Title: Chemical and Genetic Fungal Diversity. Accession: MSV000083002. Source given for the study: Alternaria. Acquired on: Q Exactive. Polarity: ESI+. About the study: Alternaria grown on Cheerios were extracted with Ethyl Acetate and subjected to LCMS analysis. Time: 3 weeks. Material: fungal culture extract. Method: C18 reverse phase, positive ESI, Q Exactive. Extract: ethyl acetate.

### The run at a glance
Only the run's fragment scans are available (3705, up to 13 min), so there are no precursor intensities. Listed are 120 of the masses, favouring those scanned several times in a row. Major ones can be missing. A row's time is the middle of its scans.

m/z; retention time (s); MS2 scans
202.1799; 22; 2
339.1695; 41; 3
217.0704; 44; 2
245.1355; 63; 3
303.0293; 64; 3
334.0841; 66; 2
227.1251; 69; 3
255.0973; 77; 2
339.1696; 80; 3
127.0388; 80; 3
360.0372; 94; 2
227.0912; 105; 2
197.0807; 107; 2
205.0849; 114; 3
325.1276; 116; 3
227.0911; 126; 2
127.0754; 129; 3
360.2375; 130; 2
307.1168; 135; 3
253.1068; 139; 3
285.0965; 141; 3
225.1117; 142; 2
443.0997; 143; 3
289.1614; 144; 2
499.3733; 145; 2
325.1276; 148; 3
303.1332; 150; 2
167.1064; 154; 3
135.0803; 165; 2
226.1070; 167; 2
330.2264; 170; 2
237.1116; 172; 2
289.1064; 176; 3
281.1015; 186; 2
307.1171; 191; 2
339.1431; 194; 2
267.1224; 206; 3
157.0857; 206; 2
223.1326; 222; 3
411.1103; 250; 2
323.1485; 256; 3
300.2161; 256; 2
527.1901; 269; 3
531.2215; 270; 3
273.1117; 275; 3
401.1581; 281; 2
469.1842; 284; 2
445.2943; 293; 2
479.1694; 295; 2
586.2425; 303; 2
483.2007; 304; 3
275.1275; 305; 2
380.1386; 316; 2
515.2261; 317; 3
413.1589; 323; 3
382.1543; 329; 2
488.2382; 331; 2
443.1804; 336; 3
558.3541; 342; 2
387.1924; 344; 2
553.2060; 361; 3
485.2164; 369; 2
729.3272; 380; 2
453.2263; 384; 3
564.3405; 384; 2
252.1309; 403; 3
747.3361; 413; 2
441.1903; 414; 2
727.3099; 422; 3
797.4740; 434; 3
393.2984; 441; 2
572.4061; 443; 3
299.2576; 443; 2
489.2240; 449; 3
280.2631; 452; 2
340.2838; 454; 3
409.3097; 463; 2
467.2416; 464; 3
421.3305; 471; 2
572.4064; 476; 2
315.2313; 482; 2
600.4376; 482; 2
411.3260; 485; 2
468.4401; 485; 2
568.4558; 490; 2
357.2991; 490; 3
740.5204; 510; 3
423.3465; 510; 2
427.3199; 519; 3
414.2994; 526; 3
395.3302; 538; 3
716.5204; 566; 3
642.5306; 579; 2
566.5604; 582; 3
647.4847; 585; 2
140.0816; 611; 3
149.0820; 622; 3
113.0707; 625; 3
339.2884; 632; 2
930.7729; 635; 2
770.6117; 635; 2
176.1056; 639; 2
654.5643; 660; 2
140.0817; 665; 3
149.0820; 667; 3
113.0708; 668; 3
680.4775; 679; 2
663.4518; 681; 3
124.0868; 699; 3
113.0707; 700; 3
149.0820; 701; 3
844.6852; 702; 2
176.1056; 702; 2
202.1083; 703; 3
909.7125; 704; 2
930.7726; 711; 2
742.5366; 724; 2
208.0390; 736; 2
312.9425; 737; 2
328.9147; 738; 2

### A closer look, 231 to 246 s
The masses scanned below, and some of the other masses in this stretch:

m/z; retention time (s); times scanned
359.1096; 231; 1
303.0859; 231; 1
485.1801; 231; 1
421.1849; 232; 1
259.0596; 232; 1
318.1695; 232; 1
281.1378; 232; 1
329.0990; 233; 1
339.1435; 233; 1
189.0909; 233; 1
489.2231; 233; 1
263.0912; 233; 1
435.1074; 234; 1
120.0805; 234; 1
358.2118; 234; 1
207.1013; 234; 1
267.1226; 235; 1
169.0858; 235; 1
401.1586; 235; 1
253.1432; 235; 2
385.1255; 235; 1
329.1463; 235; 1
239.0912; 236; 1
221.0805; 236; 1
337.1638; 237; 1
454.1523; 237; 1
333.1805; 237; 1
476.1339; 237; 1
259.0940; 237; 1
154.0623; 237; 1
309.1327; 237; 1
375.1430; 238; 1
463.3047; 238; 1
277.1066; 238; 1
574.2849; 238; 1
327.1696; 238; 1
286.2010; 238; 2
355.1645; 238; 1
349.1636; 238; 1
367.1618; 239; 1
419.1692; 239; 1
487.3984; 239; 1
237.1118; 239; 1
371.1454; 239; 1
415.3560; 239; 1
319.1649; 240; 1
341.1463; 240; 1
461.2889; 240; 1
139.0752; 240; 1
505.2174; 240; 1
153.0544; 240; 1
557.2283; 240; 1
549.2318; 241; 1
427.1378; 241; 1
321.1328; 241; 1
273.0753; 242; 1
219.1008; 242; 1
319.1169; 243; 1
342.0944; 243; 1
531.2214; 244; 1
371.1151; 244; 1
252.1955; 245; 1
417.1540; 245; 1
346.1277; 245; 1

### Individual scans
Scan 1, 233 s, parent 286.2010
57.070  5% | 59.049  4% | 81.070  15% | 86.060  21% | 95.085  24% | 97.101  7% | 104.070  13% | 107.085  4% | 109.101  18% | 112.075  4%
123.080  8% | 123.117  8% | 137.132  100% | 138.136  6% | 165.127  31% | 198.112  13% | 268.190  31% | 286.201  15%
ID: Composition C15H28NO4+; not identified further. Confidence 1.00.
Peak assignments: 286.201 precursor; 268.190 C15H26NO3+ (loss of H2O); 198.112 C10H16NO3+ (loss of C5H12O); 165.127 C11H17O+ (loss of C4H11NO3); 137.132 C10H17+ (loss of C5H11NO4); 123.117 C9H15+ (loss of C6H13NO4); 123.080 C8H11O+ (loss of C7H17NO3); 109.101 C8H13+ (loss of C7H15NO4); 107.085 C8H11+ (loss of C7H17NO4); 104.070 C4H10NO2+ (loss of C11H18O2); 97.101 C7H13+ (loss of C8H15NO4); 95.085 C7H11+ (loss of C8H17NO4); 86.060 C4H8NO+; 81.070 C6H9+; 59.049 C3H7O+; 57.070 C4H9+

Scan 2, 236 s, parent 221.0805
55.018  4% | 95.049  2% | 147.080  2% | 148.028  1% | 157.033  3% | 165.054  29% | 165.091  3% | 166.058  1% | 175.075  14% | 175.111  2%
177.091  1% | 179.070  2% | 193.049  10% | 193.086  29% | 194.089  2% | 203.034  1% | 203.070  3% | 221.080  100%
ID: Composition C12H13O4+; not identified further. Confidence 1.00.
Peak assignments: 221.080 precursor; 203.070 C12H11O3+ (loss of H2O); 193.086 C11H13O3+ (loss of CO); 193.049 C10H9O4+ (loss of C2H4); 179.070 C10H11O3+ (loss of C2H2O); 175.075 C11H11O2+ (loss of CH2O2); 165.091 C10H13O2+ (loss of C2O2); 165.054 C9H9O3+ (loss of C3H4O); 147.080 C10H11O+ (loss of C2H2O3); 95.049 C6H7O+ (loss of C6H6O3); 55.018 C3H3O+ (loss of C9H10O3)

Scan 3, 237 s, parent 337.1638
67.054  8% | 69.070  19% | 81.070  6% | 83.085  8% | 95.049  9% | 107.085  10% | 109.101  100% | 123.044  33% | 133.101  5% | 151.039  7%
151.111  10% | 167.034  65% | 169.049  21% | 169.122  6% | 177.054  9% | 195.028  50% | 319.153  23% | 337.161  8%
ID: C18H25O6+; most likely C18H24O6 as [M+H]+. No structure assigned. Confidence 0.98.
Peak assignments: 337.161 precursor; 319.153 C18H23O5+ (loss of H2O); 195.028 C9H7O5+ (loss of C9H18O); 177.054 C10H9O3+ (loss of C8H16O3); 169.122 C10H17O2+ (loss of C8H8O4); 169.049 C8H9O4+ (loss of C10H16O2); 167.034 C8H7O4+ (loss of C10H18O2); 151.111 C10H15O+ (loss of C8H10O5); 151.039 C8H7O3+ (loss of C10H18O3); 133.101 C10H13+; 123.044 C7H7O2+; 109.101 C8H13+; 107.085 C8H11+; 95.049 C6H7O+; 83.085 C6H11+; 81.070 C6H9+; 69.070 C5H9+; 67.054 C5H7+

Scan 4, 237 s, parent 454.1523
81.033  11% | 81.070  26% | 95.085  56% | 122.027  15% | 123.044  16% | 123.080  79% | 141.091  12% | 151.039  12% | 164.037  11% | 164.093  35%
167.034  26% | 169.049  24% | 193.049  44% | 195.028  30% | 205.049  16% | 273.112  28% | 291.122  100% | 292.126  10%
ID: C21H28NO8S+; most likely C21H27NO8S as [M+H]+. No structure assigned. Confidence 0.96.
Peak assignments: 291.122 C16H19O5+ (loss of C5H9NO3S); 273.112 C16H17O4+ (loss of C5H11NO4S); 205.049 C11H9O4+; 195.028 C9H7O5+; 193.049 C10H9O4+; 169.049 C8H9O4+; 167.034 C8H7O4+; 164.037 C5H10NO3S+; 151.039 C8H7O3+; 141.091 C8H13O2+; 123.080 C8H11O+; 123.044 C7H7O2+; 122.027 C3H8NO2S+; 95.085 C7H11+; 81.070 C6H9+; 81.033 C5H5O+
Chance of each structure for C21H27NO8S [M+H]+: 20% CC(=O)NC(CSC1CCCC(C)OC(=O)Cc2cc(O)cc(O)c2C(=O)C1)C(=O)O (in silico); 80% other

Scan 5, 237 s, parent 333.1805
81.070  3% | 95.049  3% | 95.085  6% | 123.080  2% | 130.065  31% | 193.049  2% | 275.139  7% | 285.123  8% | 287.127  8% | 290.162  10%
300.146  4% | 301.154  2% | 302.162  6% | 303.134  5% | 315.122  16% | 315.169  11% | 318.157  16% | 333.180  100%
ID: C18H25N2O4+; most likely C18H24N2O4 as [M+H]+. No structure assigned. Confidence 0.82.
Peak assignments: 333.180 precursor; 318.157 C17H22N2O4+•; 315.169 C18H23N2O3+ (loss of H2O); 303.134 C16H19N2O4+ (loss of C2H6); 302.162 C17H22N2O3+•; 301.154 C17H21N2O3+ (loss of CH4O); 300.146 C17H20N2O3+•; 290.162 C16H22N2O3+•; 287.127 C17H19O4+ (loss of CH6N2); 285.123 C16H17N2O3+; 275.139 C15H19N2O3+ (loss of C3H6O); 193.049 C10H9O4+ (loss of C8H16N2); 130.065 C9H8N+; 123.080 C8H11O+; 95.085 C7H11+; 95.049 C6H7O+; 81.070 C6H9+

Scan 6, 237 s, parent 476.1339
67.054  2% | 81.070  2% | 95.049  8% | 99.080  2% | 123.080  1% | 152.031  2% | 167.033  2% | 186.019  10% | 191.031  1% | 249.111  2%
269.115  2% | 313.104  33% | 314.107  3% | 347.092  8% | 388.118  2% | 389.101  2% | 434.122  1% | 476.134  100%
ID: Elutes with scan 4, and together they fit one molecule, C21H27NO8S, as [M+H]+ there and [M+Na]+ here. That would make the ion C21H27NNaO8S+.
Peak assignments: 476.134 precursor; 389.101 C18H22NaO6S+ (loss of C3H5NO2); 388.118 C18H23NNaO5S+ (loss of C3H4O3); 347.092 C16H20NaO5S+ (loss of C5H7NO3); 313.104 C16H18NaO5+ (loss of C5H9NO3S); 269.115 C15H18NaO3+; 249.111 C14H17O4+; 186.019 C5H9NNaO3S+; 167.033 C8H7O4+; 152.031 C5H7NNaO3+; 99.080 C6H11O+; 95.049 C6H7O+; 81.070 C6H9+; 67.054 C5H7+
Chance of each structure for C21H27NO8S [M+Na]+: 16% CC(=O)NC(CSC1CCCC(C)OC(=O)Cc2cc(O)cc(O)c2C(=O)C1)C(=O)O (in silico); 84% other

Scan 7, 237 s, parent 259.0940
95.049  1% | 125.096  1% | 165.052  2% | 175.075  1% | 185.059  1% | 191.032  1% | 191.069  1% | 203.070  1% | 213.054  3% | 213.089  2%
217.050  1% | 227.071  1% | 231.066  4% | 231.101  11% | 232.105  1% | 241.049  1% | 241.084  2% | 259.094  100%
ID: Composition C13H16NaO4+; not identified further. Another ion of the same compound would help confirm this.

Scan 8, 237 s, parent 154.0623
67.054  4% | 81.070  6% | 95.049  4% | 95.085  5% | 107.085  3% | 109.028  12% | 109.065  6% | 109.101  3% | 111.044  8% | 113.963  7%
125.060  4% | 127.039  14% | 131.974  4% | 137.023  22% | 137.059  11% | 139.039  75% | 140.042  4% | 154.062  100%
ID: Small ions: 139.039 C7H7O3+, 127.039 C6H7O3+, 125.060 C7H9O2+, 111.044 C6H7O2+, 109.065 C7H9O+, 109.028 C6H5O2+, 95.049 C6H7O+, 81.070 C6H9+. Formula candidates: C4H13NO3P+ 0.40.

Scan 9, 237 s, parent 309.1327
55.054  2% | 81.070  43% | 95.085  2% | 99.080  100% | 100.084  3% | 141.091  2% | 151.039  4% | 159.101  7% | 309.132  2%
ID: C16H21O6+; most likely C16H20O6 as [M+H]+. No structure assigned. Confidence 0.91.
Peak assignments: 309.132 precursor; 159.101 C8H15O3+ (loss of C8H6O3); 99.080 C6H11O+; 81.070 C6H9+
Chance of each structure for C16H20O6 [M+H]+: 16% Curvulone C, CC1CCCC(CC(=O)c2c(O)cc(O)cc2CC(=O)O)O1; 11% 11-Hydroxycurvularin, CC1CCCC(O)CC(=O)c2c(O)cc(O)cc2CC(=O)O1; 5% CC1CCCC(CC(O)C2OC(=O)c3c(O)cc(O)cc32)O1; 68% other

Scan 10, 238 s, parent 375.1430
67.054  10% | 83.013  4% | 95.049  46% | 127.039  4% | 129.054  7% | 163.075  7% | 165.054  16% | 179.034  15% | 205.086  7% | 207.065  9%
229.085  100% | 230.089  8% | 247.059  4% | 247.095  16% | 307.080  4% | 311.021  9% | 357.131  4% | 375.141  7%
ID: Composition C20H23O7+; not identified further. Confidence 0.99.
Peak assignments: 375.141 precursor; 307.080 C15H15O7+ (loss of C5H8); 247.095 C14H15O4+ (loss of C6H8O3); 229.085 C14H13O3+ (loss of C6H10O4); 207.065 C11H11O4+ (loss of C9H12O3); 205.086 C12H13O3+ (loss of C8H10O4); 179.034 C9H7O4+ (loss of C11H16O3); 165.054 C9H9O3+; 163.075 C10H11O2+; 129.054 C6H9O3+; 95.049 C6H7O+; 67.054 C5H7+

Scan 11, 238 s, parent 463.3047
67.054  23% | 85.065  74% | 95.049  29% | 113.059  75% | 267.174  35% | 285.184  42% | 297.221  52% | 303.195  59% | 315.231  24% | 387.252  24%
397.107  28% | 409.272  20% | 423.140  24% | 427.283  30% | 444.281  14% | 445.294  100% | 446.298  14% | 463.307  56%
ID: Composition C27H43O6+; not identified further. Confidence 1.00.
Peak assignments: 463.307 precursor; 445.294 C27H41O5+ (loss of H2O); 427.283 C27H39O4+ (loss of 2 H2O); 409.272 C27H37O3+ (loss of 3 H2O); 387.252 C24H35O4+ (loss of C3H8O2); 315.231 C21H31O2+ (loss of C6H12O4); 303.195 C19H27O3+ (loss of C8H16O3); 297.221 C21H29O+ (loss of C6H14O5); 285.184 C19H25O2+ (loss of C8H18O4); 113.059 C6H9O2+; 95.049 C6H7O+; 85.065 C5H9O+; 67.054 C5H7+

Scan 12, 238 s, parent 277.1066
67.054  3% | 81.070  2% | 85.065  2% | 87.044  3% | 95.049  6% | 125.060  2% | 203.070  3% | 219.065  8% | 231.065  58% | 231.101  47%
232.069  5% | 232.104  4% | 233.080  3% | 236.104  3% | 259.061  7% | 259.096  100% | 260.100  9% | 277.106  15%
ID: C15H17O5+; most likely C15H16O5 as [M+H]+. No structure assigned. Confidence 0.93.
Peak assignments: 277.106 precursor; 259.096 C15H15O4+ (loss of H2O); 231.101 C14H15O3+ (loss of CH2O2); 231.065 C13H11O4+ (loss of C2H6O); 219.065 C12H11O4+ (loss of C3H6O); 95.049 C6H7O+ (loss of C9H10O4)

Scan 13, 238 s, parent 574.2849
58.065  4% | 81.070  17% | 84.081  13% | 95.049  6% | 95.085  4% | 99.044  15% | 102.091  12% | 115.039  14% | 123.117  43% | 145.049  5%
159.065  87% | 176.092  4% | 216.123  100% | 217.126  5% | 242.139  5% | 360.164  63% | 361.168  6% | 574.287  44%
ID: Best ion formula, uncertain: C27H44NO12+. Confidence 0.78.
Peak assignments: 574.287 precursor; 360.164 C16H26NO8+; 242.139 C12H20NO4+; 216.123 C10H18NO4+; 176.092 C7H14NO4+; 159.065 C7H11O4+; 145.049 C6H9O4+; 123.117 C9H15+; 115.039 C5H7O3+; 102.091 C5H12NO+; 99.044 C5H7O2+; 95.085 C7H11+; 95.049 C6H7O+; 84.081 C5H10N+; 81.070 C6H9+; 58.065 C3H8N+

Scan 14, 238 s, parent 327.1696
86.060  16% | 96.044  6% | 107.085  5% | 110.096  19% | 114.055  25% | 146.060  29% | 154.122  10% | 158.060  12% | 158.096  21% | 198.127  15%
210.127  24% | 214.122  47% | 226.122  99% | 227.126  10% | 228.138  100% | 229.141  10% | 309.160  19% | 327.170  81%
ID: C19H23N2O3+; most likely C19H22N2O3 as [M+H]+. No structure assigned. Confidence 0.92.
Peak assignments: 327.170 precursor; 309.160 C19H21N2O2+ (loss of H2O); 228.138 C15H18NO+ (loss of C4H5NO2); 226.122 C15H16NO+ (loss of C4H7NO2); 214.122 C14H16NO+ (loss of C5H7NO2); 210.127 C15H16N+ (loss of C4H7NO3); 198.127 C14H16N+ (loss of C5H7NO3); 158.096 C11H12N+ (loss of C8H11NO3); 158.060 C10H8NO+ (loss of C9H15NO2); 154.122 C9H16NO+ (loss of C10H7NO2); 146.060 C9H8NO+ (loss of C10H15NO2); 114.055 C5H8NO2+; 110.096 C7H12N+; 107.085 C8H11+; 96.044 C5H6NO+; 86.060 C4H8NO+

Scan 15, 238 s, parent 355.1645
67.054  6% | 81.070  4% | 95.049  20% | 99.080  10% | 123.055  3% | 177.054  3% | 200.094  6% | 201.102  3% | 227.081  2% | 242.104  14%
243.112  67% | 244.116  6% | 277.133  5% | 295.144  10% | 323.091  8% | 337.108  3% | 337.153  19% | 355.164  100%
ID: Composition C20H23N2O4+; not identified further. Confidence 0.99.
Peak assignments: 355.164 precursor; 337.153 C20H21N2O3+ (loss of H2O); 295.144 C18H19N2O2+ (loss of C2H4O2); 277.133 C18H17N2O+ (loss of C2H6O3); 243.112 C14H15N2O2+ (loss of C6H8O2); 242.104 C14H14N2O2+•; 201.102 C12H13N2O+ (loss of C8H10O3); 123.055 C6H7N2O+; 99.080 C6H11O+; 95.049 C6H7O+; 81.070 C6H9+; 67.054 C5H7+

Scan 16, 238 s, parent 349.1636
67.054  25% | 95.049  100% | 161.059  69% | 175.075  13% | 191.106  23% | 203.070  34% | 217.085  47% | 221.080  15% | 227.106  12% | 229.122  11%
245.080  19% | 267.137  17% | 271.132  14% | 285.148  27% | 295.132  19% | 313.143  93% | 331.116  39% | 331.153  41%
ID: C19H25O6+; most likely C19H24O6 as [M+H]+. No structure assigned. Confidence 0.95.
Peak assignments: 331.153 C19H23O5+ (loss of H2O); 313.143 C19H21O4+ (loss of 2 H2O); 295.132 C19H19O3+ (loss of 3 H2O); 285.148 C18H21O3+ (loss of CH2O2 + H2O); 271.132 C17H19O3+ (loss of C2H6O3); 267.137 C18H19O2+; 245.080 C14H13O4+ (loss of C5H12O2); 229.122 C15H17O2+ (loss of C4H8O4); 227.106 C15H15O2+ (loss of C4H10O4); 221.080 C12H13O4+ (loss of C7H12O2); 217.085 C13H13O3+ (loss of C6H12O3); 203.070 C12H11O3+ (loss of C7H14O3); 191.106 C12H15O2+ (loss of C7H10O4); 175.075 C11H11O2+ (loss of C8H14O4); 161.059 C10H9O2+ (loss of C9H16O4); 95.049 C6H7O+; 67.054 C5H7+

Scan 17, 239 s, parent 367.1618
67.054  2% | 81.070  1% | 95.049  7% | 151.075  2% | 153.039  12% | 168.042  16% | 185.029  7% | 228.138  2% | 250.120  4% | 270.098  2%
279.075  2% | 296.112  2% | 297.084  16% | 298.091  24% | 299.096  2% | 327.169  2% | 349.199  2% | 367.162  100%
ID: C19H24N2NaO4+; most likely C19H24N2O4 as [M+Na]+. No structure assigned. Confidence 1.00.
Peak assignments: 367.162 precursor; 327.169 C19H23N2O3+ (loss of HNaO); 298.091 C14H15N2NaO4+•; 297.084 C14H14N2NaO4+ (loss of C5H10); 250.120 C15H17NNaO+ (loss of C4H7NO3); 228.138 C15H18NO+ (loss of C4H6NNaO3); 168.042 C9H7NNaO+ (loss of C10H17NO3); 151.075 C9H11O2+; 95.049 C6H7O+; 81.070 C6H9+; 67.054 C5H7+

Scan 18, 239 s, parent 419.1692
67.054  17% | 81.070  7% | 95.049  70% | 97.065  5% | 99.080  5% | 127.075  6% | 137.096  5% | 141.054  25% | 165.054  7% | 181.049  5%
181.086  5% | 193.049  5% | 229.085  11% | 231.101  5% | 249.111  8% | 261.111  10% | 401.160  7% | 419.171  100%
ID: C22H27O8+; most likely C22H26O8 as [M+H]+. No structure assigned. Confidence 0.84.
Peak assignments: 419.171 precursor; 401.160 C22H25O7+ (loss of H2O); 261.111 C15H17O4+ (loss of C7H10O4); 249.111 C14H17O4+ (loss of C8H10O4); 231.101 C14H15O3+ (loss of C8H12O5); 229.085 C14H13O3+ (loss of C8H14O5); 193.049 C10H9O4+; 181.086 C10H13O3+; 181.049 C9H9O4+; 165.054 C9H9O3+; 141.054 C7H9O3+; 137.096 C9H13O+; 127.075 C7H11O2+; 99.080 C6H11O+; 97.065 C6H9O+; 95.049 C6H7O+; 81.070 C6H9+; 67.054 C5H7+
Chance of each structure for C22H26O8 [M+H]+: 14% Ochraceopone D, Cc1oc(=O)c2c(c1C)OC1(C)C(=C2)C(C)C2(O)CC(=O)C(C)(C)C(=O)C2(O)C1O; 86% other

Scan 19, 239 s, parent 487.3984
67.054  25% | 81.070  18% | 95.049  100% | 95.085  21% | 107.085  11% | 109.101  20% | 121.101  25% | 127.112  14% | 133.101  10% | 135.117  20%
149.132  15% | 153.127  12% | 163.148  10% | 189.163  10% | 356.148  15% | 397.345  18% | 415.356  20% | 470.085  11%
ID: C28H55O6+; most likely C28H54O6 as [M+H]+. No structure assigned. Confidence 0.86. Likely class: Prenol lipids.
Peak assignments: 415.356 C28H47O2+; 397.345 C28H45O+; 189.163 C14H21+; 163.148 C12H19+; 153.127 C10H17O+; 149.132 C11H17+; 135.117 C10H15+; 133.101 C10H13+; 127.112 C8H15O+; 121.101 C9H13+; 109.101 C8H13+; 107.085 C8H11+; 95.085 C7H11+; 95.049 C6H7O+; 81.070 C6H9+; 67.054 C5H7+

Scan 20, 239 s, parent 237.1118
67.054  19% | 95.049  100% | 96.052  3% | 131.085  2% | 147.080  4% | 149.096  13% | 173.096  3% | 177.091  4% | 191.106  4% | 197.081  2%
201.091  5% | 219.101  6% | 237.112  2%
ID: C13H17O4+; most likely C13H16O4 as [M+H]+. No structure assigned. Confidence 0.92.
Peak assignments: 237.112 precursor; 219.101 C13H15O3+ (loss of H2O); 201.091 C13H13O2+ (loss of 2 H2O); 149.096 C10H13O+ (loss of C3H4O3); 147.080 C10H11O+ (loss of C3H6O3); 95.049 C6H7O+ (loss of C7H10O3); 67.054 C5H7+ (loss of C8H10O4)

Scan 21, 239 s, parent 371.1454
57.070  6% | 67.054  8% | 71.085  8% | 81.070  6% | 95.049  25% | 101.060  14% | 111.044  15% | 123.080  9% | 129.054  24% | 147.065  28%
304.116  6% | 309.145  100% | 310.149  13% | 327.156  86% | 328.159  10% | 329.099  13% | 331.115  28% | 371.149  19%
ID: Elutes with scan 16, and together they fit one molecule, C19H24O6, as [M+H]+ there and [M+Na]+ here. The ion is then C19H24NaO6+.
Peak assignments: 371.149 precursor; 331.115 C16H20NaO6+ (loss of C3H4); 329.099 C16H18NaO6+ (loss of C3H6); 327.156 C18H24NaO4+ (loss of CO2); 309.145 C18H22NaO3+ (loss of CH2O3); 147.065 C6H11O4+; 129.054 C6H9O3+; 123.080 C8H11O+; 111.044 C6H7O2+; 101.060 C5H9O2+; 95.049 C6H7O+; 81.070 C6H9+; 71.085 C5H11+; 67.054 C5H7+; 57.070 C4H9+

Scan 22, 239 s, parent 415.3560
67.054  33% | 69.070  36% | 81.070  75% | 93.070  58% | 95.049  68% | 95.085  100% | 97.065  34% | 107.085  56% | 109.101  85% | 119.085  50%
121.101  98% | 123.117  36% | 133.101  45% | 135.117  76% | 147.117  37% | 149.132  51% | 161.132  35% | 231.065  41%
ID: Composition C28H47O2+; not identified further. Confidence 1.00.
Peak assignments: 161.132 C12H17+; 149.132 C11H17+; 147.117 C11H15+; 135.117 C10H15+; 133.101 C10H13+; 123.117 C9H15+; 121.101 C9H13+; 119.085 C9H11+; 109.101 C8H13+; 107.085 C8H11+; 97.065 C6H9O+; 95.085 C7H11+; 95.049 C6H7O+; 93.070 C7H9+; 81.070 C6H9+; 69.070 C5H9+; 67.054 C5H7+

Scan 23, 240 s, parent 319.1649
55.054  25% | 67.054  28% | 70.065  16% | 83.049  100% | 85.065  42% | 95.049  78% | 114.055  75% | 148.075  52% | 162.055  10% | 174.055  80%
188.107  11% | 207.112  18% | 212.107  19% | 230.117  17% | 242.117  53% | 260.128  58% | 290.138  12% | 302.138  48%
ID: C17H23N2O4+; most likely C17H22N2O4 as [M+H]+. No structure assigned. Confidence 0.86.
Peak assignments: 302.138 C17H20NO4+ (loss of NH3); 290.138 C16H20NO4+ (loss of CH3N); 260.128 C15H18NO3+ (loss of C2H5NO); 242.117 C15H16NO2+ (loss of C2H7NO2); 230.117 C14H16NO2+ (loss of C3H7NO2); 212.107 C14H14NO+ (loss of C3H9NO3); 207.112 C11H15N2O2+ (loss of C6H8O2); 188.107 C12H14NO+ (loss of C5H9NO3); 174.055 C10H8NO2+ (loss of C7H15NO2); 162.055 C9H8NO2+ (loss of C8H15NO2); 148.075 C9H10NO+ (loss of C8H13NO3); 114.055 C5H8NO2+; 95.049 C6H7O+; 85.065 C5H9O+; 83.049 C5H7O+; 70.065 C4H8N+; 67.054 C5H7+; 55.054 C4H7+

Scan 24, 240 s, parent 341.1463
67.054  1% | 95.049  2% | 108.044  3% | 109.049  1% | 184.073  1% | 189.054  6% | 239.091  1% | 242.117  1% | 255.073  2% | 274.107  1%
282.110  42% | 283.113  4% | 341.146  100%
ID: Appears at about the same time as scan 23, and the two masses fit one molecule, C17H22N2O4, as [M+H]+ there and [M+Na]+ here. That would make the ion C17H22N2NaO4+.
Peak assignments: 341.146 precursor; 282.110 C15H17NNaO3+ (loss of C2H5NO); 189.054 C11H9O3+ (loss of C6H13N2NaO); 108.044 C6H6NO+; 95.049 C6H7O+

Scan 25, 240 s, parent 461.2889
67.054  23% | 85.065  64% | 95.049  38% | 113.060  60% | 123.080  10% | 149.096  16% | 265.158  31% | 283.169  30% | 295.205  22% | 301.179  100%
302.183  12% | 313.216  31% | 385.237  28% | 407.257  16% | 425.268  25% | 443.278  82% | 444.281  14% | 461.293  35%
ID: Composition C27H41O6+; not identified further. Confidence 1.00.
Peak assignments: 461.293 precursor; 443.278 C27H39O5+ (loss of H2O); 425.268 C27H37O4+ (loss of 2 H2O); 407.257 C27H35O3+ (loss of 3 H2O); 385.237 C24H33O4+ (loss of C3H8O2); 313.216 C21H29O2+ (loss of C6H12O4); 301.179 C19H25O3+ (loss of C8H16O3); 295.205 C21H27O+ (loss of C6H14O5); 283.169 C19H23O2+ (loss of C8H18O4); 149.096 C10H13O+; 123.080 C8H11O+; 113.060 C6H9O2+; 95.049 C6H7O+; 85.065 C5H9O+; 67.054 C5H7+

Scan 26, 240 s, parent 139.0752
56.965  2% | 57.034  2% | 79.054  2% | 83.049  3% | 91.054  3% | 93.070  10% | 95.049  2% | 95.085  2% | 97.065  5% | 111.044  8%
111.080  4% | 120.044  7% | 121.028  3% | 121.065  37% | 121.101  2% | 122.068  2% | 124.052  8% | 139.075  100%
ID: Composition C8H11O2+; not identified further. Confidence 1.00.
Peak assignments: 139.075 precursor; 124.052 C7H8O2+•; 121.065 C8H9O+ (loss of H2O); 111.080 C7H11O+ (loss of CO); 111.044 C6H7O2+ (loss of C2H4); 97.065 C6H9O+ (loss of C2H2O); 95.085 C7H11+ (loss of CO2); 95.049 C6H7O+ (loss of C2H4O); 93.070 C7H9+ (loss of CH2O2); 91.054 C7H7+ (loss of CH4O2); 83.049 C5H7O+ (loss of C3H4O); 79.054 C6H7+ (loss of C2H4O2); 57.034 C3H5O+ (loss of C5H6O)

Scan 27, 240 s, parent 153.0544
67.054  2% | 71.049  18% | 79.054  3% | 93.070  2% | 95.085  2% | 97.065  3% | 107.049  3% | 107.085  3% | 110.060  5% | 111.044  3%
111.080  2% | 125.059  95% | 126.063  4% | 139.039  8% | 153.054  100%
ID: Composition C8H9O3+; not identified further. Confidence 1.00.
Peak assignments: 153.054 precursor; 139.039 C7H7O3+ (loss of CH2); 125.059 C7H9O2+ (loss of CO); 71.049 C4H7O+ (loss of C4H2O2)

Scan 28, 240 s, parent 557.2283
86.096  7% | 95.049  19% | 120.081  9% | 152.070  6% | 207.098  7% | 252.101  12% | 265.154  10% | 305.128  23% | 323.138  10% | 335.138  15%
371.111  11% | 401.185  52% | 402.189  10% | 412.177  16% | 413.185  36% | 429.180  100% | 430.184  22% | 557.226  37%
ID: Small ions: 152.070 C8H10NO2+, 120.081 C8H10N+, 95.049 C6H7O+, 86.096 C5H12N+.

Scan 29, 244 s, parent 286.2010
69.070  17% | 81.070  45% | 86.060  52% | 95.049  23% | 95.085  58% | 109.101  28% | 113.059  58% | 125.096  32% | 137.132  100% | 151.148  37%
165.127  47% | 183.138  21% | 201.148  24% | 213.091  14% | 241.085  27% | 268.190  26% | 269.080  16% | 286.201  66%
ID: Composition C15H28NO4+; not identified further. Confidence 1.00.
Peak assignments: 286.201 precursor; 268.190 C15H26NO3+ (loss of H2O); 201.148 C11H21O3+ (loss of C4H7NO); 183.138 C11H19O2+ (loss of C4H9NO2); 165.127 C11H17O+ (loss of C4H11NO3); 151.148 C11H19+ (loss of C4H9NO4); 137.132 C10H17+ (loss of C5H11NO4); 125.096 C8H13O+ (loss of C7H15NO3); 113.059 C6H9O2+ (loss of C9H19NO2); 109.101 C8H13+ (loss of C7H15NO4); 95.085 C7H11+ (loss of C8H17NO4); 95.049 C6H7O+ (loss of C9H21NO3); 86.060 C4H8NO+; 81.070 C6H9+; 69.070 C5H9+

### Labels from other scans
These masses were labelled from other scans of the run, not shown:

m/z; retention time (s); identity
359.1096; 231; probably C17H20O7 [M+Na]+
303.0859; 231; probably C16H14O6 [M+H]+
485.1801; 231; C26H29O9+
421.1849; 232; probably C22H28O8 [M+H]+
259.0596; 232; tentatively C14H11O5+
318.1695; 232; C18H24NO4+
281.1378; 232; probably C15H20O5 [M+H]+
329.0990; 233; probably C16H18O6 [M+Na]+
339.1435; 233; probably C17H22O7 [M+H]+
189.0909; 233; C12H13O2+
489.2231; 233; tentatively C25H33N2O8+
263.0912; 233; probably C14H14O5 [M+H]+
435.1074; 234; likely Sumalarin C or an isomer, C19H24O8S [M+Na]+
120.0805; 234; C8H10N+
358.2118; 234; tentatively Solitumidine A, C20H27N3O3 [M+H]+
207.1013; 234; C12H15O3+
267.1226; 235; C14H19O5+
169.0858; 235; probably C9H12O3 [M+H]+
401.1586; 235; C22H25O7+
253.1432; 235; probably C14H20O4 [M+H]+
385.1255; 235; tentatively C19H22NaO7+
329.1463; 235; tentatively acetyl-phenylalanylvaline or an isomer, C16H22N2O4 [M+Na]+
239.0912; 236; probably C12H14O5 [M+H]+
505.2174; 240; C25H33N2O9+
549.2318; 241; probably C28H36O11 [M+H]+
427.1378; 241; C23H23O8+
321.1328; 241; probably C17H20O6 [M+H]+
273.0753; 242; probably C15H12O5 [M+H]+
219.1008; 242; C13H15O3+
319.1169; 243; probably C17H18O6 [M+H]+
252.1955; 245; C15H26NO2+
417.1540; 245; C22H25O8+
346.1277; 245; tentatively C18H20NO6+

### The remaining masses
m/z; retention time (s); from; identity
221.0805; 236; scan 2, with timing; probably [M+H-H2O]+ of the molecule that gives 239.0912 (C12H14O5)
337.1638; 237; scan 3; probably C18H24O6 [M+H]+
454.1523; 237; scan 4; probably C21H27NO8S [M+H]+
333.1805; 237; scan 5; probably C18H24N2O4 [M+H]+
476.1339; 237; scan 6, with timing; probably [M+Na]+ of the molecule that gives 454.1523 (C21H27NO8S)
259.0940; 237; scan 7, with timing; probably [M+Na]+ of the molecule that gives 237.1118 (C13H16O4)
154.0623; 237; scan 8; no label
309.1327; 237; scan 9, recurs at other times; probably C16H20O6 [M+H]+ (perhaps background, or a peak's tail)
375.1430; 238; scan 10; C20H23O7+
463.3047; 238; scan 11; C27H43O6+
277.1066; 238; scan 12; probably C15H16O5 [M+H]+
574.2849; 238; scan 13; tentatively C27H44NO12+
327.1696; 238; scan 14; probably C19H22N2O3 [M+H]+
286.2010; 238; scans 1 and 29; C15H28NO4+
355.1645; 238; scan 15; C20H23N2O4+
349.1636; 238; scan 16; probably C19H24O6 [M+H]+
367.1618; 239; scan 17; probably C19H24N2O4 [M+Na]+
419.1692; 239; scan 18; probably C22H26O8 [M+H]+
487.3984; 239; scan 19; probably C28H54O6 [M+H]+
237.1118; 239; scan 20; probably C13H16O4 [M+H]+
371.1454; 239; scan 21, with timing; probably [M+Na]+ of the molecule that gives 349.1636 (C19H24O6)
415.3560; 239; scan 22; C28H47O2+
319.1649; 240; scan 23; probably C17H22N2O4 [M+H]+
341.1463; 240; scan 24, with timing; probably [M+Na]+ of the molecule that gives 319.1649 (C17H22N2O4)
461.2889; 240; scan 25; C27H41O6+
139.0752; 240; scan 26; C8H11O2+
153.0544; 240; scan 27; C8H9O3+
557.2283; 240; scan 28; no label
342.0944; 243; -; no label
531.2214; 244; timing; probably [M+H-H2O]+ of the molecule that gives 549.2318 (C28H36O11)
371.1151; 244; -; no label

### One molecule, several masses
- At 236 s, 2 masses probably come from one molecule, C12H14O5: 239.0912 [M+H]+ and 221.0805 [M+H-H2O]+.
- At 237 s, 2 masses probably come from one molecule, C21H27NO8S: 454.1523 [M+H]+ and 476.1339 [M+Na]+.
- At 238 s, 2 masses probably come from one molecule, C19H24O6: 349.1636 [M+H]+ and 371.1454 [M+Na]+.
- At 239 s, 2 masses probably come from one molecule, C13H16O4: 237.1118 [M+H]+ and 259.0940 [M+Na]+.
- At 240 s, 2 masses probably come from one molecule, C17H22N2O4: 319.1649 [M+H]+ and 341.1463 [M+Na]+.
- At 241 s, 2 masses probably come from one molecule, C28H36O11: 549.2318 [M+H]+ and 531.2214 [M+H-H2O]+.